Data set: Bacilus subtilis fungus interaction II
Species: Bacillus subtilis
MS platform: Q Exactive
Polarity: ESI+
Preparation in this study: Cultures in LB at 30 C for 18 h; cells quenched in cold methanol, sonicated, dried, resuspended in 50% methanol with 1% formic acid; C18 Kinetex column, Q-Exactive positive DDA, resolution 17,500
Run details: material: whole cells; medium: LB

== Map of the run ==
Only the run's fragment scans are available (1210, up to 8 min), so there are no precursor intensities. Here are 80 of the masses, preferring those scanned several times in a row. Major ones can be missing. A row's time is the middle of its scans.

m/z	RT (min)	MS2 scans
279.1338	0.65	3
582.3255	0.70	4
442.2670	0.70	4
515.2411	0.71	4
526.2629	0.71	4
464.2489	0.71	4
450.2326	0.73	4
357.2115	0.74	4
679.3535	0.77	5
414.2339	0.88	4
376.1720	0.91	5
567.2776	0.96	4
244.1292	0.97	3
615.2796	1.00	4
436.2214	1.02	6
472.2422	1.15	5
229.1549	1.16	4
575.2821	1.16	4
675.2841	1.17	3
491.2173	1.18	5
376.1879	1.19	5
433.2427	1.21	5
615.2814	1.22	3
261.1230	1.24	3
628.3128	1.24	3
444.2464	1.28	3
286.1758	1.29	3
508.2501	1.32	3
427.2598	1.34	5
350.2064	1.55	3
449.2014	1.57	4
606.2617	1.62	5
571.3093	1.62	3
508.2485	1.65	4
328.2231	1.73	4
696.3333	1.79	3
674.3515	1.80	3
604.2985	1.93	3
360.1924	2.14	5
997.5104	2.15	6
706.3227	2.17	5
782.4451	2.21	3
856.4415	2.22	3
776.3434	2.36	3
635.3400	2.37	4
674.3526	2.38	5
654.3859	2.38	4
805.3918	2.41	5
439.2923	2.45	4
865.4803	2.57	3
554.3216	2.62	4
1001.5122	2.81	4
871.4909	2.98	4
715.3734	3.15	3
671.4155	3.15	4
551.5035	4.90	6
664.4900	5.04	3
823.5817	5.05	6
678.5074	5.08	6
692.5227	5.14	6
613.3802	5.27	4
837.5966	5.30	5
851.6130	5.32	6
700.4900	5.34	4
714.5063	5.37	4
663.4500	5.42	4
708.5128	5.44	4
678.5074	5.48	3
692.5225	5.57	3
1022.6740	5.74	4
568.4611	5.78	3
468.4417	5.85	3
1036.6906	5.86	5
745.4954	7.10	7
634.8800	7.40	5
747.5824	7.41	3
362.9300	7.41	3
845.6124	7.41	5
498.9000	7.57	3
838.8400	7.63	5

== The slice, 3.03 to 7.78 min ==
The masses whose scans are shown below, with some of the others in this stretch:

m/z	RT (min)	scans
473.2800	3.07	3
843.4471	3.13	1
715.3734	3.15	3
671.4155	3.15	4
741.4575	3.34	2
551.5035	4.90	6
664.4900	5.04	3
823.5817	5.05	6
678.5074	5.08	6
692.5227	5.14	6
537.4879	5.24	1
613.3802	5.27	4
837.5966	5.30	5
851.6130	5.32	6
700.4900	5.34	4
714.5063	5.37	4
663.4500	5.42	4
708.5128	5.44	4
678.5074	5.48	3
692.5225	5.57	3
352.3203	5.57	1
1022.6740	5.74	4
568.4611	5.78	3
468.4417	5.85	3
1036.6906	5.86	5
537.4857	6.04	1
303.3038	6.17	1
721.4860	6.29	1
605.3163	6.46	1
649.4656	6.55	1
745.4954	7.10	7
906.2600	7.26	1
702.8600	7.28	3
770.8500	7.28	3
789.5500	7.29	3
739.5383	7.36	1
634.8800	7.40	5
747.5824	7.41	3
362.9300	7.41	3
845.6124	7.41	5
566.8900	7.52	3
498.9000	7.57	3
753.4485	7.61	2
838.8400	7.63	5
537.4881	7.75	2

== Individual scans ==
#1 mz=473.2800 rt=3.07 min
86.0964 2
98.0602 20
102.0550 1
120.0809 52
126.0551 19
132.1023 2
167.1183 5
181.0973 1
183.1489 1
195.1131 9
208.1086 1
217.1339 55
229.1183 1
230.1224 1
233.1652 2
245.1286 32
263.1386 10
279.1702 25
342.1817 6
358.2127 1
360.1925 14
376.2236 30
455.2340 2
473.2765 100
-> Low-mass fragments fit 167.1183 C9H15N2O+, 126.0551 C6H8NO2+, 120.0809 C8H10N+, 98.0602 C5H8NO+. Ranked ion formulas (unconfirmed): C22H41N4O5S+ 0.11. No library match.

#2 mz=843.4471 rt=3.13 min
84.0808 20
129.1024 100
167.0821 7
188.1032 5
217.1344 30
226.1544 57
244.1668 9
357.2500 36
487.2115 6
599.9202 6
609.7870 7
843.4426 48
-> Tentative composition C41H63N8O9S+. Confidence 0.76.
Peaks: 84.0808 = C5H10N+; 129.1024 = C6H13N2O+; 188.1032 = C7H14N3O3+; 217.1344 = C13H17N2O+; 226.1544 = C11H20N3O2+; 843.4426 = C41H63N8O9S+ precursor

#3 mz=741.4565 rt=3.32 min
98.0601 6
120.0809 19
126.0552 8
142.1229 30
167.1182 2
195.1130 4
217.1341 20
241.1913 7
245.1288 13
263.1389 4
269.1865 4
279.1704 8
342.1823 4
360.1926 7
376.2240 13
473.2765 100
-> Low-mass fragments fit 142.1229 C8H16NO+, 126.0552 C6H8NO2+, 120.0809 C8H10N+, 98.0601 C5H8NO+. No confident formula. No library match.

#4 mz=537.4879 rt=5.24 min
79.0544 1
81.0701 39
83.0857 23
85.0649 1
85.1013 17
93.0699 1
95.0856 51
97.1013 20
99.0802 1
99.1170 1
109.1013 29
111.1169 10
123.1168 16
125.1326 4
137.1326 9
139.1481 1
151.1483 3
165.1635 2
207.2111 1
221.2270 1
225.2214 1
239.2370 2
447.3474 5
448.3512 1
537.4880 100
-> Ranked ion formulas (unconfirmed): C34H65O4+ 0.88. Assuming C34H65O4+: assigned product ions: 239.2370 C16H31O+, 151.1483 C11H19+, 137.1326 C10H17+, 125.1326 C9H17+, 123.1168 C9H15+, 111.1169 C8H15+, 109.1013 C8H13+, 97.1013 C7H13+, 95.0856 C7H11+, 85.1013 C6H13+, 83.0857 C6H11+, 81.0701 C6H9+. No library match.

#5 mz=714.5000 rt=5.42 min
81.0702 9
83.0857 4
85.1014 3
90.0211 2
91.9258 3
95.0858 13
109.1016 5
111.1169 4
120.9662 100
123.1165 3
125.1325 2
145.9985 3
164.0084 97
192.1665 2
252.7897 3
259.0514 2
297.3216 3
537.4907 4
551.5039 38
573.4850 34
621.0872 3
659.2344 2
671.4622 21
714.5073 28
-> Ion formula C37H74NNaO8P+; adduct and structure open. Confidence 0.98. Class: Glycerophospholipids.
Peaks: 81.0702 = C6H9+; 95.0858 = C7H11+; 109.1016 = C8H13+; 164.0084 = C2H8NNaO4P+; 573.4850 = C35H66NaO4+; 671.4622 = C35H69NaO8P+ loss of C2H5N; 714.5073 = C37H74NNaO8P+ precursor

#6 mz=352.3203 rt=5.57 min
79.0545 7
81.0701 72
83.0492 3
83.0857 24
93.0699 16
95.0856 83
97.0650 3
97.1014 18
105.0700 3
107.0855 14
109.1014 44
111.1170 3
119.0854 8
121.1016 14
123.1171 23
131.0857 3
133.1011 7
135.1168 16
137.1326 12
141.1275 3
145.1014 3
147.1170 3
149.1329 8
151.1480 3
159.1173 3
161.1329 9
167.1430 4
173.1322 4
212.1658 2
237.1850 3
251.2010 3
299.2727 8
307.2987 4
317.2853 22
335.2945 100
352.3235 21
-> A weak lead: FA 22:3, C22H38O2, [M+NH4]+. Confidence 0.55.
Peaks: 79.0545 = C6H7+; 81.0701 = C6H9+; 83.0857 = C6H11+; 93.0699 = C7H9+; 95.0856 = C7H11+; 97.1014 = C7H13+; 107.0855 = C8H11+; 109.1014 = C8H13+; 119.0854 = C9H11+; 121.1016 = C9H13+; 123.1171 = C9H15+; 133.1011 = C10H13+; 135.1168 = C10H15+; 137.1326 = C10H17+; 149.1329 = C11H17+; 161.1329 = C12H17+; 167.1430 = C11H19O+; 173.1322 = C13H17+; 299.2727 = C22H35+ loss of 2 H2O + NH3; 317.2853 = C22H37O+ loss of H2O + NH3; 335.2945 = C22H39O2+ loss of NH3; 352.3235 = C22H42NO2+ precursor

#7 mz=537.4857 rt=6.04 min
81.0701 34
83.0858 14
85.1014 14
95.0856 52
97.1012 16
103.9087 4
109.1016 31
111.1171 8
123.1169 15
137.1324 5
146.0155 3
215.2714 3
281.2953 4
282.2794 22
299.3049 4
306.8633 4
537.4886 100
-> Low-mass fragments fit 137.1324 C10H17+, 123.1169 C9H15+, 111.1171 C8H15+, 109.1016 C8H13+, 97.1012 C7H13+, 95.0856 C7H11+, 85.1014 C6H13+, 83.0858 C6H11+, 81.0701 C6H9+. Ranked ion formulas (unconfirmed): C34H65O4+ 0.29. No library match.

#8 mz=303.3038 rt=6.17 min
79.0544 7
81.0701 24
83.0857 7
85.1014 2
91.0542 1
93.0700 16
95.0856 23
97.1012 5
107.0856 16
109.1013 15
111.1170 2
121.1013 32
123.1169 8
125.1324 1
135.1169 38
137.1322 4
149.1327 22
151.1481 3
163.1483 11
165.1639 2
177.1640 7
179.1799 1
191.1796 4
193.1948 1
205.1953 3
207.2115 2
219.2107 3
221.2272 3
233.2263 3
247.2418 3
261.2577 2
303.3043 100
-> Ion formula C22H39+; adduct and structure open. Possibly formed in the source. Confidence 0.98.
Peaks: 79.0544 = C6H7+; 81.0701 = C6H9+; 83.0857 = C6H11+; 85.1014 = C6H13+; 93.0700 = C7H9+; 95.0856 = C7H11+; 97.1012 = C7H13+; 107.0856 = C8H11+; 109.1013 = C8H13+; 111.1170 = C8H15+; 121.1013 = C9H13+; 123.1169 = C9H15+; 135.1169 = C10H15+; 137.1322 = C10H17+; 149.1327 = C11H17+; 151.1481 = C11H19+; 163.1483 = C12H19+; 165.1639 = C12H21+; 177.1640 = C13H21+; 191.1796 = C14H23+; 205.1953 = C15H25+ loss of C7H14; 207.2115 = C15H27+ loss of C7H12; 219.2107 = C16H27+ loss of C6H12; 221.2272 = C16H29+ loss of C6H10; 233.2263 = C17H29+ loss of C5H10; 247.2418 = C18H31+ loss of C4H8; 261.2577 = C19H33+ loss of C3H6; 303.3043 = C22H39+ precursor

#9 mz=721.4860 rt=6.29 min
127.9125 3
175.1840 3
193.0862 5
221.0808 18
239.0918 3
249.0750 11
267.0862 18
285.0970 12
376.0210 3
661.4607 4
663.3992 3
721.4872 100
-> Ranked ion formulas (unconfirmed): C41H69O10+ 0.11. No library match.

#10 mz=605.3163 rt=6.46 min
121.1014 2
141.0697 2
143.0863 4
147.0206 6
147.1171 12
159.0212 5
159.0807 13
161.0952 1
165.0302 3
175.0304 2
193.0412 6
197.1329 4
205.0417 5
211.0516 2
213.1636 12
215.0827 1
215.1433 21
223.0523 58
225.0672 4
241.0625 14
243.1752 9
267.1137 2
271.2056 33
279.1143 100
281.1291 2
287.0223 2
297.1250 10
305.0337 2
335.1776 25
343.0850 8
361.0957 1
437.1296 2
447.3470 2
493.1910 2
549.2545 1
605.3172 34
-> Bis (2,4-di-tert-butylphenyl) pentaerythritol diphosphite, C33H50O6P2, [M+H]+, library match (level 2). SMILES C1OP(Oc2ccc(C(C)(C)C)cc2C(C)(C)C)OCC12COP(Oc1ccc(C(C)(C)C)cc1C(C)(C)C)OC2.
Peaks: 141.0697 = C11H9+; 143.0863 = C11H11+; 147.0206 = C5H8O3P+; 147.1171 = C11H15+; 159.0212 = C6H8O3P+; 159.0807 = C11H11O+; 197.1329 = C15H17+; 211.0516 = C10H12O3P+; 213.1636 = C16H21+; 215.1433 = C15H19O+; 223.0523 = C11H12O3P+; 243.1752 = C17H23O+; 271.2056 = C19H27O+; 279.1143 = C15H20O3P+; 605.3172 = C33H51O6P2+ precursor

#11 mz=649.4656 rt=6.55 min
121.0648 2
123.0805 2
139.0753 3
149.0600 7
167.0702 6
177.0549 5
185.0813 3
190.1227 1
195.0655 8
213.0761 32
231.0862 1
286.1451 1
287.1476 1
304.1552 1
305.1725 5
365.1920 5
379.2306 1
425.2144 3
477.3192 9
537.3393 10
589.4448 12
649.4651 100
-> Likely formula C36H66O8 ([M+Na]+, ion C36H66NaO8+). Confidence 0.93. Class: Carboxylic acids and derivatives.
Peaks: 121.0648 = C8H9O+; 123.0805 = C8H11O+; 139.0753 = C8H11O2+; 149.0600 = C9H9O2+; 167.0702 = C9H11O3+; 177.0549 = C10H9O3+; 185.0813 = C9H13O4+; 195.0655 = C10H11O4+; 213.0761 = C10H13O5+; 305.1725 = C16H26NaO4+; 365.1920 = C18H30NaO6+; 425.2144 = C20H34NaO8+; 477.3192 = C26H46NaO6+; 537.3393 = C28H50NaO8+; 589.4448 = C34H62NaO6+ loss of C2H4O2; 649.4651 = C36H66NaO8+ precursor

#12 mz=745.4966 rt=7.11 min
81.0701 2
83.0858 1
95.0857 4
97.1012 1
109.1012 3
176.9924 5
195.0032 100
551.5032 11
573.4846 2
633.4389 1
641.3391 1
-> Likely formula C38H75O10P ([M+Na]+, ion C38H75NaO10P+). Confidence 0.99. Class: Glycerophospholipids.
Peaks: 95.0857 = C7H11+; 176.9924 = C3H7NaO5P+; 195.0032 = C3H9NaO6P+

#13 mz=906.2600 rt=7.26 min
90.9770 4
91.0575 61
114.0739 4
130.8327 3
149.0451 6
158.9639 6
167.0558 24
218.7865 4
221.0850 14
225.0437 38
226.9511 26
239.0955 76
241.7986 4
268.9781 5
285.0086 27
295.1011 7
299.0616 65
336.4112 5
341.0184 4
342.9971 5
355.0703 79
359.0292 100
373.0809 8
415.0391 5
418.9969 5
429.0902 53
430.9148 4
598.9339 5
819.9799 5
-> Likely siloxane background ion. Confidence 0.95.

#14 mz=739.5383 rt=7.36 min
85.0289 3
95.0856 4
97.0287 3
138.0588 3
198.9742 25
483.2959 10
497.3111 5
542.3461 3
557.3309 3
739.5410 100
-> Low-mass fragments fit 97.0287 C5H5O2+, 95.0856 C7H11+, 85.0289 C4H5O2+. Ranked ion formulas (unconfirmed): C39H77N2NaO7P+ 0.09. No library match.

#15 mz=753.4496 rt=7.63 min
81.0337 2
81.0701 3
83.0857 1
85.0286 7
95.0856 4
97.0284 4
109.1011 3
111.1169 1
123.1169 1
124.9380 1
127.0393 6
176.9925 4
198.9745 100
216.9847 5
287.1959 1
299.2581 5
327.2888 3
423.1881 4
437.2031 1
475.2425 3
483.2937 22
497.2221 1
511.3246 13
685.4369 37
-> Low-mass fragments fit 127.0393 C6H7O3+, 85.0286 C4H5O2+. No confident formula. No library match.

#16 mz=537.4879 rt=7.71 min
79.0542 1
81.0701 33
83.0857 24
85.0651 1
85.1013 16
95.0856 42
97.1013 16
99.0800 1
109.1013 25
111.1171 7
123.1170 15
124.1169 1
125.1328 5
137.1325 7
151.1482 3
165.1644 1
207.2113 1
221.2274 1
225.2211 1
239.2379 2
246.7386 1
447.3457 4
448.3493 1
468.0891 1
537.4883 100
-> Formula only (level 4): ion C34H65O4+; adduct uncertain.
Peaks: 81.0701 = C6H9+; 83.0857 = C6H11+; 85.1013 = C6H13+; 95.0856 = C7H11+; 97.1013 = C7H13+; 109.1013 = C8H13+; 111.1171 = C8H15+; 123.1170 = C9H15+; 125.1328 = C9H17+; 137.1325 = C10H17+; 151.1482 = C11H19+; 239.2379 = C16H31O+; 537.4883 = C34H65O4+ precursor

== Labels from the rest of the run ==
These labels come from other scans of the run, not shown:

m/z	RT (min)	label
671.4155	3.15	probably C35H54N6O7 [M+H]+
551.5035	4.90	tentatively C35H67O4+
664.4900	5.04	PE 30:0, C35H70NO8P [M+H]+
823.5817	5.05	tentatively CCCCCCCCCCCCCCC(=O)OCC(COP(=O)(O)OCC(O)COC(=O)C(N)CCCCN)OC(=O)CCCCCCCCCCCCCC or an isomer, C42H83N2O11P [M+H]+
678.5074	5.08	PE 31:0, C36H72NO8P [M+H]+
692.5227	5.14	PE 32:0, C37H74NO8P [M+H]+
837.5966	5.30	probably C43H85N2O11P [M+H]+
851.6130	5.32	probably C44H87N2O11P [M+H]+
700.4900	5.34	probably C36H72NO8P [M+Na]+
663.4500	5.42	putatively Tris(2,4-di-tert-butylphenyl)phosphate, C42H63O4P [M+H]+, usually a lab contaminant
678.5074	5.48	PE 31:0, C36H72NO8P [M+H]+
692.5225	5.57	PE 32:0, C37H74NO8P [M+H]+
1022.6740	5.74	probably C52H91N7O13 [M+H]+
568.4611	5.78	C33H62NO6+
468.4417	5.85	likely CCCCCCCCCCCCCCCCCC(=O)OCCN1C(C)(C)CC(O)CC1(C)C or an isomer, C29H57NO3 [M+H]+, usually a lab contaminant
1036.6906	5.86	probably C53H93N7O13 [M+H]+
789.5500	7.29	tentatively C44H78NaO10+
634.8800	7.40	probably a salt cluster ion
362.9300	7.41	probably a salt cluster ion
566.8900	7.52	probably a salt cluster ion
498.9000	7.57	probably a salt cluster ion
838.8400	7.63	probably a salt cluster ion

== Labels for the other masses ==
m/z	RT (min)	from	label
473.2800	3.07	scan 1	not assigned
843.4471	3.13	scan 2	tentatively C41H63N8O9S+
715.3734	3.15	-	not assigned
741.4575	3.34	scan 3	not assigned
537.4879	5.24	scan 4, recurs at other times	not assigned (perhaps background, or a peak's tail)
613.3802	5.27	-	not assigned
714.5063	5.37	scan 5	C37H74NNaO8P+
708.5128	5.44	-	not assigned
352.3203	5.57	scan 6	tentatively FA 22:3, C22H38O2 [M+NH4]+
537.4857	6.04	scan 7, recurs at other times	not assigned (perhaps background, or a peak's tail)
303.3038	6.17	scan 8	C22H39+
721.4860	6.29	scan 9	not assigned
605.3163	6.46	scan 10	putatively Bis (2,4-di-tert-butylphenyl) pentaerythritol diphosphite, C33H50O6P2 [M+H]+, usually a lab contaminant
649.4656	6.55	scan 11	probably C36H66O8 [M+Na]+
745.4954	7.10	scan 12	probably C38H75O10P [M+Na]+
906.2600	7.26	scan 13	probably a siloxane background ion
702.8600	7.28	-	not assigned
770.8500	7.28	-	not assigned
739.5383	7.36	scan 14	not assigned
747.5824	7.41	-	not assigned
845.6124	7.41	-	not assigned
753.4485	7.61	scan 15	not assigned
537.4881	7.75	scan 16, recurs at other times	C34H65O4+ (perhaps background, or a peak's tail)